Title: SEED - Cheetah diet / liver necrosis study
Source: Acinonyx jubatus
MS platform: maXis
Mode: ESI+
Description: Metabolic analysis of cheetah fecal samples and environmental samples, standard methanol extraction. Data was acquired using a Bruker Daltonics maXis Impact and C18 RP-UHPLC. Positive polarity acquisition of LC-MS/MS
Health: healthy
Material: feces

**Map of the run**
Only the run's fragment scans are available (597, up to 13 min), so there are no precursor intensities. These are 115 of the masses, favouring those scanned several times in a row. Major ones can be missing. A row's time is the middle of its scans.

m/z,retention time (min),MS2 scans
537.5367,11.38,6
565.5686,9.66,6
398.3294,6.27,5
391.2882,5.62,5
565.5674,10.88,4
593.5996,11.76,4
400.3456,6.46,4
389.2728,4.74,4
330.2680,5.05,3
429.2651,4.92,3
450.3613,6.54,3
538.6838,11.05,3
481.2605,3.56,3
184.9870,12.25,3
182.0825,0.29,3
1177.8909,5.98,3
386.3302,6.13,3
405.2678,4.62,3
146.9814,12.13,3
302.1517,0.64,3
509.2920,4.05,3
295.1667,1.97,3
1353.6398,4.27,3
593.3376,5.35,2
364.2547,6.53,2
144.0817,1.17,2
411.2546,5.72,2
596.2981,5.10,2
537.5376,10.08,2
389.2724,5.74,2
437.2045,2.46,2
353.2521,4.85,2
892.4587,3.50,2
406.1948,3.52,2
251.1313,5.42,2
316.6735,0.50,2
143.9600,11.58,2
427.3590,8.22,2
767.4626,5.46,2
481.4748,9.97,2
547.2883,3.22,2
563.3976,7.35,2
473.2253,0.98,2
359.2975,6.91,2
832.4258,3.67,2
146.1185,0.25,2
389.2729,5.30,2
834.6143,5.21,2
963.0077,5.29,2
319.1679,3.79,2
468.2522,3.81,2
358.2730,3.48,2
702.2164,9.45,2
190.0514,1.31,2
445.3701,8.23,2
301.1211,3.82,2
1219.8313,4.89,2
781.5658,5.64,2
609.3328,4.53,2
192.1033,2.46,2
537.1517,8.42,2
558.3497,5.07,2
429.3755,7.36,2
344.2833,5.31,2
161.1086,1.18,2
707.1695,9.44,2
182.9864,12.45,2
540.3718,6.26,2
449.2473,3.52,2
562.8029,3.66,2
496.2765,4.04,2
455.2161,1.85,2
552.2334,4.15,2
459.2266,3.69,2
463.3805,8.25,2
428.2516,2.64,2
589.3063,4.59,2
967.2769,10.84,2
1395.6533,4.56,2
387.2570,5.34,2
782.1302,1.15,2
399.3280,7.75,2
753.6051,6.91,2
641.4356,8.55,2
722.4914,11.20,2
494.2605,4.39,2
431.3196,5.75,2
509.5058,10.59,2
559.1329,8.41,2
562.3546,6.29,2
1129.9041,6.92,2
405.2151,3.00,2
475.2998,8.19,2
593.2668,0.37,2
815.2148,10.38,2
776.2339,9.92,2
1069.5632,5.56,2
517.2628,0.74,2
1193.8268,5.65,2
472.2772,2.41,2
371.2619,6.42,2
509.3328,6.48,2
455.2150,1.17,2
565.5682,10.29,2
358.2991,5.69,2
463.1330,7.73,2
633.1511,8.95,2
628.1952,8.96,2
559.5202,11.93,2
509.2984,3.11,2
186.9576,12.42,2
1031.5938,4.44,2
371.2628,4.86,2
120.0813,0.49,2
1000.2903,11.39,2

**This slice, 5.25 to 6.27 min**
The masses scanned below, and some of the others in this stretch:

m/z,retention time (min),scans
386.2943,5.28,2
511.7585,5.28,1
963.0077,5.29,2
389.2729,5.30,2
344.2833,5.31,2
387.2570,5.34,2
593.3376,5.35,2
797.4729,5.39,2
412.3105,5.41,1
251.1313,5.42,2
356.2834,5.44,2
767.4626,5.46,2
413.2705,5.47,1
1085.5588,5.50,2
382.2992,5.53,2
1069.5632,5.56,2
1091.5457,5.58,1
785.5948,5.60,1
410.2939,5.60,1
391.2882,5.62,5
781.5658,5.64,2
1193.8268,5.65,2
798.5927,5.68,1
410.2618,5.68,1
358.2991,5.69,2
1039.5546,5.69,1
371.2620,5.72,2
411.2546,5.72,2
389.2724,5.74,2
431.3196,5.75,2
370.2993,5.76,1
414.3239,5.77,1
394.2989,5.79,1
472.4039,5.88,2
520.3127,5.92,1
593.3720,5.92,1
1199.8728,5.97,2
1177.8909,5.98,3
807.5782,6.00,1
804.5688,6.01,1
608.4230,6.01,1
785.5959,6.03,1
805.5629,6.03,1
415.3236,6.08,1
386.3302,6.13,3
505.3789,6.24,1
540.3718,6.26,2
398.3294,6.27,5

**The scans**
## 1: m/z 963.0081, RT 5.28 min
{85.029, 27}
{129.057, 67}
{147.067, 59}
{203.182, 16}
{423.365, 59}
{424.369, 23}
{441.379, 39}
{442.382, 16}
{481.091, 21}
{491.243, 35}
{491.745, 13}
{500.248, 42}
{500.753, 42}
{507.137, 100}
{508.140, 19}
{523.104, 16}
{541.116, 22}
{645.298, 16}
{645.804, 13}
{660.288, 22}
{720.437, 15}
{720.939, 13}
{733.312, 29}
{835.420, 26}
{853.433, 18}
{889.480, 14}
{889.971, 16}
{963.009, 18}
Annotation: Small ions: 129.057 C6H9O3+, 85.029 C4H5O2+.

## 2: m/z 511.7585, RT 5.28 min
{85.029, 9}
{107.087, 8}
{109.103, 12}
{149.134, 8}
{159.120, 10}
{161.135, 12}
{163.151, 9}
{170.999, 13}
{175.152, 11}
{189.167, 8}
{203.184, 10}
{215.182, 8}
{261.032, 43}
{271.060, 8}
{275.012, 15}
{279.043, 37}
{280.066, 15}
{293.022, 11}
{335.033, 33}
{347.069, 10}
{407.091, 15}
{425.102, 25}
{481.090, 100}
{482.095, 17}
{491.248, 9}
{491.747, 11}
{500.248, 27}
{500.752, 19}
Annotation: Small ions: 149.134 C11H17+, 109.103 C8H13+, 107.087 C8H11+, 85.029 C4H5O2+.

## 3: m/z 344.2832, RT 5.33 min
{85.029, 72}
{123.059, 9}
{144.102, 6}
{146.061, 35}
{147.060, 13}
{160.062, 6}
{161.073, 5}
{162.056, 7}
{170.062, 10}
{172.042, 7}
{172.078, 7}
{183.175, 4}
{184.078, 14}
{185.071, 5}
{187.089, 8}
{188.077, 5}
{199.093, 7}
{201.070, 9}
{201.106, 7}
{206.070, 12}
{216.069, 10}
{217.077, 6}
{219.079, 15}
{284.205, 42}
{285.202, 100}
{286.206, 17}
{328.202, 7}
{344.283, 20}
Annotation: Ion formula probably C19H38NO4+. Much of the strong signal is not assigned to this ion.

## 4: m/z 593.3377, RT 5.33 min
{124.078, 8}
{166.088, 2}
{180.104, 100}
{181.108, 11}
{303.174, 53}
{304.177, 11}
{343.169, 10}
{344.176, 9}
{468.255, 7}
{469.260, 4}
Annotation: [M+H]+ of C33H44N4O6; best candidate, uncertain: Urobilinogen, CCC1=C(C)C(Cc2[nH]c(Cc3[nH]c(CC4NC(=O)C(C)=C4CC)c(C)c3CCC(=O)O)c(CCC(=O)O)c2C)NC1=O. Estimated probability 0.65. Class: Tetrapyrroles and derivatives.
Peak assignments: 343.169 C19H23N2O4+; 303.174 C17H23N2O3+; 180.104 C10H14NO2+; 124.078 C7H10NO+
Possible structures for C33H44N4O6 [M+H]+ (probability): Urobilinogen, CCC1=C(C)C(Cc2[nH]c(Cc3[nH]c(CC4NC(=O)C(C)=C4CC)c(C)c3CCC(=O)O)c(CCC(=O)O)c2C)NC1=O 0.65; CCC1=C(C)C(Cc2[nH]c(Cc3[nH]c(CC4NC(=O)C(CC)=C4C)c(C)c3CCC(=O)O)c(CCC(=O)O)c2C)NC1=O 0.06; other 0.29

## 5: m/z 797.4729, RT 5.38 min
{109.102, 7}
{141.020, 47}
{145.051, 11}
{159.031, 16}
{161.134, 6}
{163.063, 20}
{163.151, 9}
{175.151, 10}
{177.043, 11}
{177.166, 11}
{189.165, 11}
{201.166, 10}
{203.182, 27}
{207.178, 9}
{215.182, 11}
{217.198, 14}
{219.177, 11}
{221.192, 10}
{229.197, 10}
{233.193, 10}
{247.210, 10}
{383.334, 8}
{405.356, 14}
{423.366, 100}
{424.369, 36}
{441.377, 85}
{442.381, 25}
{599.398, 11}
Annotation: [M+H]+ of C42H68O14; a weak lead is Soyasaponin III, CC1(C)CC(O)C2(C)CCC3(C)C(=CCC4C5(C)CCC(OC6OC(C(=O)O)C(O)C(O)C6OC6OC(CO)C(O)C(O)C6O)C(C)(CO)C5CCC43C)C2C1 or something close to it. Estimated probability 0.69. Class: Prenol lipids.
Peak assignments: 599.398 C36H55O7+ (C6H14O7 lost); 441.377 C30H49O2+; 423.366 C30H47O+; 405.356 C30H45+; 383.334 C27H43O+; 233.193 C16H25O+; 229.197 C17H25+; 221.192 C15H25O+; 219.177 C15H23O+; 217.198 C16H25+; 215.182 C16H23+; 203.182 C15H23+; 201.166 C15H21+; 189.165 C14H21+; 177.166 C13H21+; 161.134 C12H17+; 159.031 C6H7O5+; 145.051 C6H9O4+; 141.020 C6H5O4+; 109.102 C8H13+

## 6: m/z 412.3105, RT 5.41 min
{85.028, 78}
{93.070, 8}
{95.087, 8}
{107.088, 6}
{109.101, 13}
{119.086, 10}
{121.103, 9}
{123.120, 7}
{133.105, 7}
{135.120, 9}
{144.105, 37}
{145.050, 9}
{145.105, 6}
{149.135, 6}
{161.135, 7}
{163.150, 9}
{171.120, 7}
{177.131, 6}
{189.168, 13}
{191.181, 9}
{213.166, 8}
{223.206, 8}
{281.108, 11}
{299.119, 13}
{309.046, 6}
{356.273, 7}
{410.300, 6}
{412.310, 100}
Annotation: The ion is C23H42NO5+. This scan alone may not settle the call. Estimated probability 0.95.
Peak assignments: 412.310 precursor; 213.166 C16H21+; 191.181 C14H23+; 163.150 C12H19+; 161.135 C12H17+; 145.050 C6H9O4+; 121.103 C9H13+; 119.086 C9H11+; 95.087 C7H11+; 85.028 C4H5O2+

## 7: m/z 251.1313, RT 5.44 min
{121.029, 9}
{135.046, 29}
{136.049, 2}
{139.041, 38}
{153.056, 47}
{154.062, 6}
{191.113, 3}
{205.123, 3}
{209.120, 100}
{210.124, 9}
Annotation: Ion C14H19O4+, likely [M+H]+ of C14H18O4; structure open. Estimated probability 0.79.
Peak assignments: 209.120 C12H17O3+ (C2H2O lost); 153.056 C8H9O3+ (C6H10O lost); 139.041 C7H7O3+ (C7H12O lost); 135.046 C8H7O2+ (C6H12O2 lost); 121.029 C7H5O2+ (C7H14O2 lost)

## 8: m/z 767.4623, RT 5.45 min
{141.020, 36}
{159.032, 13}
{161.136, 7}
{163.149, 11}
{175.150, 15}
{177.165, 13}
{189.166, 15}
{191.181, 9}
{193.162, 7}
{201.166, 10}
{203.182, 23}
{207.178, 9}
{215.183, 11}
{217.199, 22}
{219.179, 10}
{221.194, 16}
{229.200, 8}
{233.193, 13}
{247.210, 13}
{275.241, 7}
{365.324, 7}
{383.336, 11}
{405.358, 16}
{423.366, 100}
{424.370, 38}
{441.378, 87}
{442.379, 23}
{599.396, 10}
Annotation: Likely Soyasaponin IV, CC1(C)CC(O)C2(C)CCC3(C)C(=CCC4C5(C)CCC(OC6OC(C(=O)O)C(O)C(O)C6OC6OCC(O)C(O)C6O)C(C)(CO)C5CCC43C)C2C1 or a close isomer (C41H66O13, [M+H]+). Estimated probability 0.85.
Peak assignments: 599.396 C36H55O7+ (C5H12O6 lost); 441.378 C30H49O2+; 423.366 C30H47O+; 405.358 C30H45+; 383.336 C27H43O+; 365.324 C27H41+; 233.193 C16H25O+; 203.182 C15H23+; 201.166 C15H21+; 191.181 C14H23+; 189.166 C14H21+; 177.165 C13H21+; 175.150 C13H19+; 163.149 C12H19+; 141.020 C6H5O4+
Possible structures for C41H66O13 [M+H]+ (probability): Soyasaponin IV, CC1(C)CC(O)C2(C)CCC3(C)C(=CCC4C5(C)CCC(OC6OC(C(=O)O)C(O)C(O)C6OC6OCC(O)C(O)C6O)C(C)(CO)C5CCC43C)C2C1 0.31; CC1(C)CC(O)C2(C)CCC3(C)C(=CCC4C5(C)CCC(OC6OC(C(=O)O)C(O)C(O)C6OC6OC(CO)C(O)C6O)C(C)(CO)C5CCC43C)C2C1 0.05; other 0.64

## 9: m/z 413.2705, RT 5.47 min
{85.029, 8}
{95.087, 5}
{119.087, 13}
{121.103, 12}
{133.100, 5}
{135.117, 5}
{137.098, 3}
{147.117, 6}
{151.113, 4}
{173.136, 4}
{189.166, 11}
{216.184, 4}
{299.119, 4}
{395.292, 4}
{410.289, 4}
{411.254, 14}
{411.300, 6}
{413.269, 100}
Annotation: The ion is C24H38NaO4+. This scan alone may not settle the call. Estimated probability 0.95.
Peak assignments: 413.269 precursor; 189.166 C14H21+; 151.113 C10H15O+; 147.117 C11H15+; 137.098 C9H13O+; 135.117 C10H15+; 121.103 C9H13+; 119.087 C9H11+; 95.087 C7H11+; 85.029 C4H5O2+

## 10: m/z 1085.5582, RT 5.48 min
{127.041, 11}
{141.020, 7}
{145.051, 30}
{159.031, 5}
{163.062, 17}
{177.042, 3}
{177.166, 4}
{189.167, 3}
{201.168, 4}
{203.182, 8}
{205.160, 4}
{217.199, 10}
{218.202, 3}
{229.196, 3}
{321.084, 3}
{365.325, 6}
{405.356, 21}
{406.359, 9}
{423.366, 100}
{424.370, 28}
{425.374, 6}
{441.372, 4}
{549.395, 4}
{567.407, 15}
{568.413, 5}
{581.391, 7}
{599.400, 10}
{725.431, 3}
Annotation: Likely CC1=C(O)C(=O)CC(OC2CC(C)(C)CC3C4=CCC5C6(C)CCC(OC7OC(C(=O)O)C(O)C(O)C7OC7OC(CO)C(O)C(O)C7OC7OC(CO)C(O)C(O)C7O)C(C)(CO)C6CCC5(C)C4(C)CCC23C)O1 or a close isomer (C54H84O22, [M+H]+). Estimated probability 0.70. Class: Prenol lipids.
Peak assignments: 599.400 C36H55O7+; 423.366 C30H47O+; 405.356 C30H45+; 365.325 C27H41+; 205.160 C14H21O+; 203.182 C15H23+; 163.062 C6H11O5+; 159.031 C6H7O5+; 145.051 C6H9O4+; 141.020 C6H5O4+; 127.041 C6H7O3+

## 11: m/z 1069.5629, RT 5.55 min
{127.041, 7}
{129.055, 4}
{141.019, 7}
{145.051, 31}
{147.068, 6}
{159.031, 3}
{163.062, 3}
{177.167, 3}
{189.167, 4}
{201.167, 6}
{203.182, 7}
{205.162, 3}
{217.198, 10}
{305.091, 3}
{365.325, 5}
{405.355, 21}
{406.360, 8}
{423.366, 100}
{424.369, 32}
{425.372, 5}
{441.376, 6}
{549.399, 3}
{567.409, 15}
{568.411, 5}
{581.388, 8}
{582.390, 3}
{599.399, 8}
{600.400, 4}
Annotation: Likely Soyasaponin bg, CC1=C(O)C(=O)CC(OC2CC(C)(C)CC3C4=CCC5C6(C)CCC(OC7OC(C(=O)O)C(O)C(O)C7OC7OC(CO)C(O)C(O)C7OC7OC(C)C(O)C(O)C7O)C(C)(CO)C6CCC5(C)C4(C)CCC23C)O1 or a close isomer (C54H84O21, [M+H]+). Estimated probability 0.72.
Peak assignments: 599.399 C36H55O7+; 441.376 C30H49O2+; 423.366 C30H47O+; 405.355 C30H45+; 365.325 C27H41+; 217.198 C16H25+; 203.182 C15H23+; 201.167 C15H21+; 145.051 C6H9O4+; 141.019 C6H5O4+; 129.055 C6H9O3+; 127.041 C6H7O3+

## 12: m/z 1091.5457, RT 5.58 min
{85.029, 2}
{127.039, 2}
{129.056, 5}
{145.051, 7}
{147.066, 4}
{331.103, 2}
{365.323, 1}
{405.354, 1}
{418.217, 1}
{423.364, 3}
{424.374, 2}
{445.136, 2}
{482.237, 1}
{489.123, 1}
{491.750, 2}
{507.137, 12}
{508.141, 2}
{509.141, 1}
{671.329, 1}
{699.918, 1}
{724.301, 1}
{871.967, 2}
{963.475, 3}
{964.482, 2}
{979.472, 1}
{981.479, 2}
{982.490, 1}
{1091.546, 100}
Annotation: Comes out with scan 11, and the two masses fit one molecule, C54H84O21, as [M+H]+ there and [M+Na]+ here. Likely Soyasaponin bg, CC1=C(O)C(=O)CC(OC2CC(C)(C)CC3C4=CCC5C6(C)CCC(OC7OC(C(=O)O)C(O)C(O)C7OC7OC(CO)C(O)C(O)C7OC7OC(C)C(O)C(O)C7O)C(C)(CO)C6CCC5(C)C4(C)CCC23C)O1 or a close isomer (C54H84O21, [M+Na]+). Estimated probability 0.81. Class: Prenol lipids.
Peak assignments: 1091.546 precursor; 982.490 C49H74O20+•; 331.103 C12H20NaO9+; 147.066 C6H11O4+; 145.051 C6H9O4+; 129.056 C6H9O3+; 127.039 C6H7O3+; 85.029 C4H5O2+

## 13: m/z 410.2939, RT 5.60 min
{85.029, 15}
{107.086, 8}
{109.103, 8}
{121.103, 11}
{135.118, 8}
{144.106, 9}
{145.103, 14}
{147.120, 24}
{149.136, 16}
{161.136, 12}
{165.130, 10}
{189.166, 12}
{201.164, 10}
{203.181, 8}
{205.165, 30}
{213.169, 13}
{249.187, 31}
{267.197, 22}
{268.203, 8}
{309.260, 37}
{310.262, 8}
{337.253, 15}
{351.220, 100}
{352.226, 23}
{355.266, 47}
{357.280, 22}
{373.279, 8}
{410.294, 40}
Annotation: The ion is C23H40NO5+.

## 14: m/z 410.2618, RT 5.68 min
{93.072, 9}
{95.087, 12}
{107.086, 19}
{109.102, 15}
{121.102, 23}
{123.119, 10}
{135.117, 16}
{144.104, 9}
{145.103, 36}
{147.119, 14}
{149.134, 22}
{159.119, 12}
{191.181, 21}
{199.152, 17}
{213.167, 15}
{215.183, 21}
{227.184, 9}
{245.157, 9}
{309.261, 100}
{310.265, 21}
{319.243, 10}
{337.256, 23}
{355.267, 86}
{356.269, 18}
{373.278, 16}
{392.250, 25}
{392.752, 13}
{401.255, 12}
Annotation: Losses from the precursor: H2O to 392.250. Small ions: 159.119 C12H15+, 149.134 C11H17+, 147.119 C11H15+, 145.103 C11H13+, 144.104 C7H14NO2+, 135.117 C10H15+, 123.119 C9H15+, 121.102 C9H13+, 109.102 C8H13+, 107.086 C8H11+, 95.087 C7H11+.

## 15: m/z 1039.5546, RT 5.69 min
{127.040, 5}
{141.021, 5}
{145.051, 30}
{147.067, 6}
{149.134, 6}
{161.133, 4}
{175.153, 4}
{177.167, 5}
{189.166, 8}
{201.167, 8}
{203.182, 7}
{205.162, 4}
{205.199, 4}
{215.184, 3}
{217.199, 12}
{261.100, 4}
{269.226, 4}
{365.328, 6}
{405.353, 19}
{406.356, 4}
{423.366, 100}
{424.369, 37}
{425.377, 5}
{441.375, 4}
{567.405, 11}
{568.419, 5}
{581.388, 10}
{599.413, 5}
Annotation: Likely 3-Rha(1-2)Ara(1-2)GluA-22-DDMP Soyasaponenol B (NMR), CC1=C(O)C(=O)CC(OC2CC(C)(C)CC3C4=CCC5C6(C)CCC(OC7OC(C(=O)O)C(O)C(O)C7OC7OCC(O)C(O)C7OC7OC(C)C(O)C(O)C7O)C(C)(CO)C6CCC5(C)C4(C)CCC23C)O1 or a close isomer (C53H82O20, [M+H]+). Estimated probability 0.79. Class: Organooxygen compounds.
Peak assignments: 599.413 C40H55O4+; 581.388 C36H53O6+; 441.375 C30H49O2+; 423.366 C30H47O+; 405.353 C30H45+; 203.182 C15H23+; 189.166 C14H21+; 149.134 C11H17+; 147.067 C6H11O4+; 145.051 C6H9O4+; 127.040 C6H7O3+

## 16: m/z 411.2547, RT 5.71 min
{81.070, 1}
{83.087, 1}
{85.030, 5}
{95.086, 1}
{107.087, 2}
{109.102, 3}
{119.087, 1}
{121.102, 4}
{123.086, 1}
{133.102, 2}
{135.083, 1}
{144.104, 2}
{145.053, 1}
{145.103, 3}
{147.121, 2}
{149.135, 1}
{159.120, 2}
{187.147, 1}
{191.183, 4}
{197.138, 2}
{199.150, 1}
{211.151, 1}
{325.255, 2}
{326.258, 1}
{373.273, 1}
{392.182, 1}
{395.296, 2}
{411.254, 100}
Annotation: [M+Na]+ of C24H36O4; best candidate, uncertain: 3,12-Diketocholanic acid, CC(CCC(=O)O)C1CCC2C3CCC4CC(=O)CCC4(C)C3CC(=O)C12C. Estimated probability 0.56. Class: Steroids and steroid derivatives. This scan alone may not settle the call.
Peak assignments: 411.254 precursor; 211.151 C16H19+; 199.150 C15H19+; 149.135 C11H17+; 145.103 C11H13+; 133.102 C10H13+; 121.102 C9H13+; 119.087 C9H11+; 109.102 C8H13+; 107.087 C8H11+; 95.086 C7H11+; 85.030 C4H5O2+; 83.087 C6H11+; 81.070 C6H9+
Possible structures for C24H36O4 [M+Na]+ (probability): 3,12-Diketocholanic acid, CC(CCC(=O)O)C1CCC2C3CCC4CC(=O)CCC4(C)C3CC(=O)C12C 0.56; CC(C=CC(=O)O)C1CCC2C3C(=O)CC4CC(O)CCC4(C)C3CCC12C 0.06; other 0.38

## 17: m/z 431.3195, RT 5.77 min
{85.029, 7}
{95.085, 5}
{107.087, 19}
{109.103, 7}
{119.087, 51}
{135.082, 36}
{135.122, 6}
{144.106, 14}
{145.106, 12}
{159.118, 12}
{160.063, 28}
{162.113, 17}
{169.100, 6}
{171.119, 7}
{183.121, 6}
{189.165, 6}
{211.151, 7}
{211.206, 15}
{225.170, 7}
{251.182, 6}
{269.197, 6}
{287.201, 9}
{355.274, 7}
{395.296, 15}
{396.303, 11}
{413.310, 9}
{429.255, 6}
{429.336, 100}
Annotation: Ion formula probably C27H43O4+.

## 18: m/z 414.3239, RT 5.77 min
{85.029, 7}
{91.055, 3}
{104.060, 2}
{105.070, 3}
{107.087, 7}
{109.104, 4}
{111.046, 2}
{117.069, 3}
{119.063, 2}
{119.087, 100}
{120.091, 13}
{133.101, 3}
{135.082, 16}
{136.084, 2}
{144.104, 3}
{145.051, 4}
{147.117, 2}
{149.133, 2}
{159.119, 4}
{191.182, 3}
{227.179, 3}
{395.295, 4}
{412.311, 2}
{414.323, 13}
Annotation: Ion formula probably C23H44NO5+. Estimated probability 0.88.
Peak assignments: 414.323 precursor; 145.051 C6H9O4+; 135.082 C9H11O+; 119.087 C9H11+; 107.087 C8H11+; 85.029 C4H5O2+

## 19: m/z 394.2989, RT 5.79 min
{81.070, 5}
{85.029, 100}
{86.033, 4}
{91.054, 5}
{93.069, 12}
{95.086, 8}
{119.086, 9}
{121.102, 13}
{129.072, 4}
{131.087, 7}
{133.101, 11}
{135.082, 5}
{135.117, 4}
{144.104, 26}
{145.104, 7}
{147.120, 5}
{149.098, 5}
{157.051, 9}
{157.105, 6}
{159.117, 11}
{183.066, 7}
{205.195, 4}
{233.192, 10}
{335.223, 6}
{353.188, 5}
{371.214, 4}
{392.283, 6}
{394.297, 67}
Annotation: CAR 16:3, C23H39NO4, [M+H]+; acylcarnitine by its class-specific fragments.
Peak assignments: 394.297 precursor; 335.223 C20H31O4+ (C3H9N lost); 233.192 C16H25O+ (C7H15NO3 lost); 183.066 C9H11O4+; 159.117 C12H15+; 157.051 C7H9O4+; 149.098 C10H13O+; 144.104 C7H14NO2+; 135.117 C10H15+; 135.082 C9H11O+; 133.101 C10H13+; 131.087 C10H11+; 121.102 C9H13+; 119.086 C9H11+; 95.086 C7H11+; 85.029 C4H5O2+; 81.070 C6H9+

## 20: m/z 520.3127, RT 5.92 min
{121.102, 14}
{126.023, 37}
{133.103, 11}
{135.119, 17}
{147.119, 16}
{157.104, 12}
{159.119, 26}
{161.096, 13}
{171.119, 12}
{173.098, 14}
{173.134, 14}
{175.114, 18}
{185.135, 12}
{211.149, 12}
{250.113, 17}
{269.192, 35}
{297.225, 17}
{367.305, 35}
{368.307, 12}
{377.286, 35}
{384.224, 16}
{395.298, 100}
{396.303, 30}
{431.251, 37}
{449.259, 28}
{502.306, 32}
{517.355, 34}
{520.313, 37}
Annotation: Candidate ion formulas, none certain: C29H46NO5S+, score 0.68. Under C29H46NO5S+: assigned product ions: 502.306 C29H44NO4S+, 395.298 C27H39O2+, 384.224 C20H34NO4S+, 377.286 C27H37O+, 297.225 C21H29O+, 269.192 C19H25O+, 250.113 C10H20NO4S+, 211.149 C16H19+, 185.135 C14H17+, 175.114 C12H15O+, 173.134 C13H17+, 173.098 C12H13O+, 171.119 C13H15+, 159.119 C12H15+, 135.119 C10H15+, 133.103 C10H13+, 126.023 C2H8NO3S+, 121.102 C9H13+.

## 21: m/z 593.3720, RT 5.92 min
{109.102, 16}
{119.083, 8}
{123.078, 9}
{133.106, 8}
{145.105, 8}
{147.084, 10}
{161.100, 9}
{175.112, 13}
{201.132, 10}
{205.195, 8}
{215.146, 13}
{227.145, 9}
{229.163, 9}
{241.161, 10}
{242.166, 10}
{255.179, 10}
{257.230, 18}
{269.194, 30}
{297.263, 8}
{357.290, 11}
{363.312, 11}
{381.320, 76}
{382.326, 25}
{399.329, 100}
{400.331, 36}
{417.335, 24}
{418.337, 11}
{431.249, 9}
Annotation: Ion C33H53O9+, likely [M+H]+ of C33H52O9; structure open. Estimated probability 0.72.
Peak assignments: 399.329 C27H43O2+ (C6H10O7 lost); 381.320 C27H41O+; 363.312 C20H43O5+; 257.230 C19H29+; 241.161 C17H21O+; 227.145 C16H19O+; 175.112 C12H15O+; 109.102 C8H13+

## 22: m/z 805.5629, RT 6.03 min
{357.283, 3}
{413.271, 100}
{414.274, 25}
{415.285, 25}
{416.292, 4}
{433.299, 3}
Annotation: [M+Na]+ of C48H78O8; a weak lead is CC(CCC(=O)O)C1CCC2C3C(O)CC4CC(OC(=O)CCC(C)C5CCC6C7C(O)CC8CC(O)CCC8(C)C7CC(O)C56C)CCC4(C)C3CCC12C or something close to it. This ion alone may not settle the call. Estimated probability 0.50.

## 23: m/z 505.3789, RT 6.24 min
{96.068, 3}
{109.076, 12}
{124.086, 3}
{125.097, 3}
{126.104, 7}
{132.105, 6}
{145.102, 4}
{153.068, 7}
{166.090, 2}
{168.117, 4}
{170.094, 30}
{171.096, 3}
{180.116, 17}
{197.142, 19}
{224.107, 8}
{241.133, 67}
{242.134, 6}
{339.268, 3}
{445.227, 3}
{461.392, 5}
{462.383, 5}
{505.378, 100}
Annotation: [M+H]+ of C28H48N4O4; a weak lead is CCCCCCCCC=CCCCCCCCC(=O)NCCC(=O)NC(Cc1cncn1C)C(=O)O or something close to it. Estimated probability 0.68. Class: Carboxylic acids and derivatives.
Peak assignments: 505.378 precursor; 339.268 C19H35N2O3+ (C9H14N2O lost); 197.142 C9H17N4O+; 170.094 C7H12N3O2+; 145.102 C11H13+; 126.104 C6H12N3+; 125.097 C8H13O+; 109.076 C6H9N2+

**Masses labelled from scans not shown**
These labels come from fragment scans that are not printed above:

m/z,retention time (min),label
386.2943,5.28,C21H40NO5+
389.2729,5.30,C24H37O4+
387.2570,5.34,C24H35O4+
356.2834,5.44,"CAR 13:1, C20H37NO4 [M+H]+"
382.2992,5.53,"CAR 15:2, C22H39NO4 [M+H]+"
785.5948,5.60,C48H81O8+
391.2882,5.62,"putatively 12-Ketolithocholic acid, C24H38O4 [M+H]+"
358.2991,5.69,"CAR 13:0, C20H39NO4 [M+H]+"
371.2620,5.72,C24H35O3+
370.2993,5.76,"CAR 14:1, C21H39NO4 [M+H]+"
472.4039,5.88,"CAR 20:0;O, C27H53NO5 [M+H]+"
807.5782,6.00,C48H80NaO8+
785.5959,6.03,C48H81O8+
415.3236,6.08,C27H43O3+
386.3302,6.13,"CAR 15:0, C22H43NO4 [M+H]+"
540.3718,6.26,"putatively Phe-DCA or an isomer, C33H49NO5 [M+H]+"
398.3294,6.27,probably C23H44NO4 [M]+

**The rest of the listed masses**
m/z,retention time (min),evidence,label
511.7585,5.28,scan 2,not assigned
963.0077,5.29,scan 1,not assigned
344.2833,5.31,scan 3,tentatively C19H38NO4+ (the spectrum may be mixed)
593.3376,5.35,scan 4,"tentatively Urobilinogen, C33H44N4O6 [M+H]+"
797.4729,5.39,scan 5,"tentatively Soyasaponin III or an isomer, C42H68O14 [M+H]+"
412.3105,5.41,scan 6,probably C23H42NO5+
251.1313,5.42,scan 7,probably C14H18O4 [M+H]+
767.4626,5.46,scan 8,"likely Soyasaponin IV or an isomer, C41H66O13 [M+H]+"
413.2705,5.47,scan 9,probably C24H38NaO4+
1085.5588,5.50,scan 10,"likely CC1=C(O)C(=O)CC(OC2CC(C)(C)CC3C4=CCC5C6(C)CCC(OC7OC(C(=O)O)C(O)C(O)C7OC7OC(CO)C(O)C(O)C7OC7OC(CO)C(O)C(O)C7O)C(C)(CO)C6CCC5(C)C4(C)CCC23C)O1 or an isomer, C54H84O22 [M+H]+"
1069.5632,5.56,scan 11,"likely Soyasaponin bg or an isomer, C54H84O21 [M+H]+"
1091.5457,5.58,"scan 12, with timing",probably [M+Na]+ of the molecule that gives 1069.5632 (likely Soyasaponin bg or an isomer)
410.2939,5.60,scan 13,probably C23H40NO5+
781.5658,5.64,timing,probably [2M+H]+ of the molecule that gives 391.2882 (putatively 12-Ketolithocholic acid)
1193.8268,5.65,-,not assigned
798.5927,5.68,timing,probably [2M+NH4]+ of the molecule that gives 391.2882 (putatively 12-Ketolithocholic acid)
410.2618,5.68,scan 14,not assigned
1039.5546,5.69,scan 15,"likely 3-Rha(1-2)Ara(1-2)GluA-22-DDMP Soyasaponenol B (NMR) or an isomer, C53H82O20 [M+H]+"
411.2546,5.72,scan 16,"tentatively 3,12-Diketocholanic acid, C24H36O4 [M+Na]+"
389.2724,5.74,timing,"probably [M+H]+ of the molecule that gives 411.2546 (tentatively 3,12-Diketocholanic acid)"
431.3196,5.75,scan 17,tentatively C27H43O4+
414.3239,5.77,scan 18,tentatively C23H44NO5+
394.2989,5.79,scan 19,"CAR 16:3, C23H39NO4 [M+H]+"
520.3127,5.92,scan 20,not assigned
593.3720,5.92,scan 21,probably C33H52O9 [M+H]+
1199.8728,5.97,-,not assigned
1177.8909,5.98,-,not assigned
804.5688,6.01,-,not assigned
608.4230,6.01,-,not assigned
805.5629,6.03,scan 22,"tentatively CC(CCC(=O)O)C1CCC2C3C(O)CC4CC(OC(=O)CCC(C)C5CCC6C7C(O)CC8CC(O)CCC8(C)C7CC(O)C56C)CCC4(C)C3CCC12C or an isomer, C48H78O8 [M+Na]+"
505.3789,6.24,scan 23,"tentatively CCCCCCCCC=CCCCCCCCC(=O)NCCC(=O)NC(Cc1cncn1C)C(=O)O or an isomer, C28H48N4O4 [M+H]+"

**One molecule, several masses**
- At 5.56 min, 2 masses probably come from one molecule, likely Soyasaponin bg or an isomer (C54H84O21): 1069.5632 [M+H]+ and 1091.5457 [M+Na]+.
- At 5.62 min, 3 masses probably come from one molecule, putatively 12-Ketolithocholic acid (C24H38O4): 391.2882 [M+H]+, 781.5658 [2M+H]+ and 798.5927 [2M+NH4]+.
- At 5.72 min, 2 masses probably come from one molecule, tentatively 3,12-Diketocholanic acid (C24H36O4): 411.2546 [M+Na]+ and 389.2724 [M+H]+.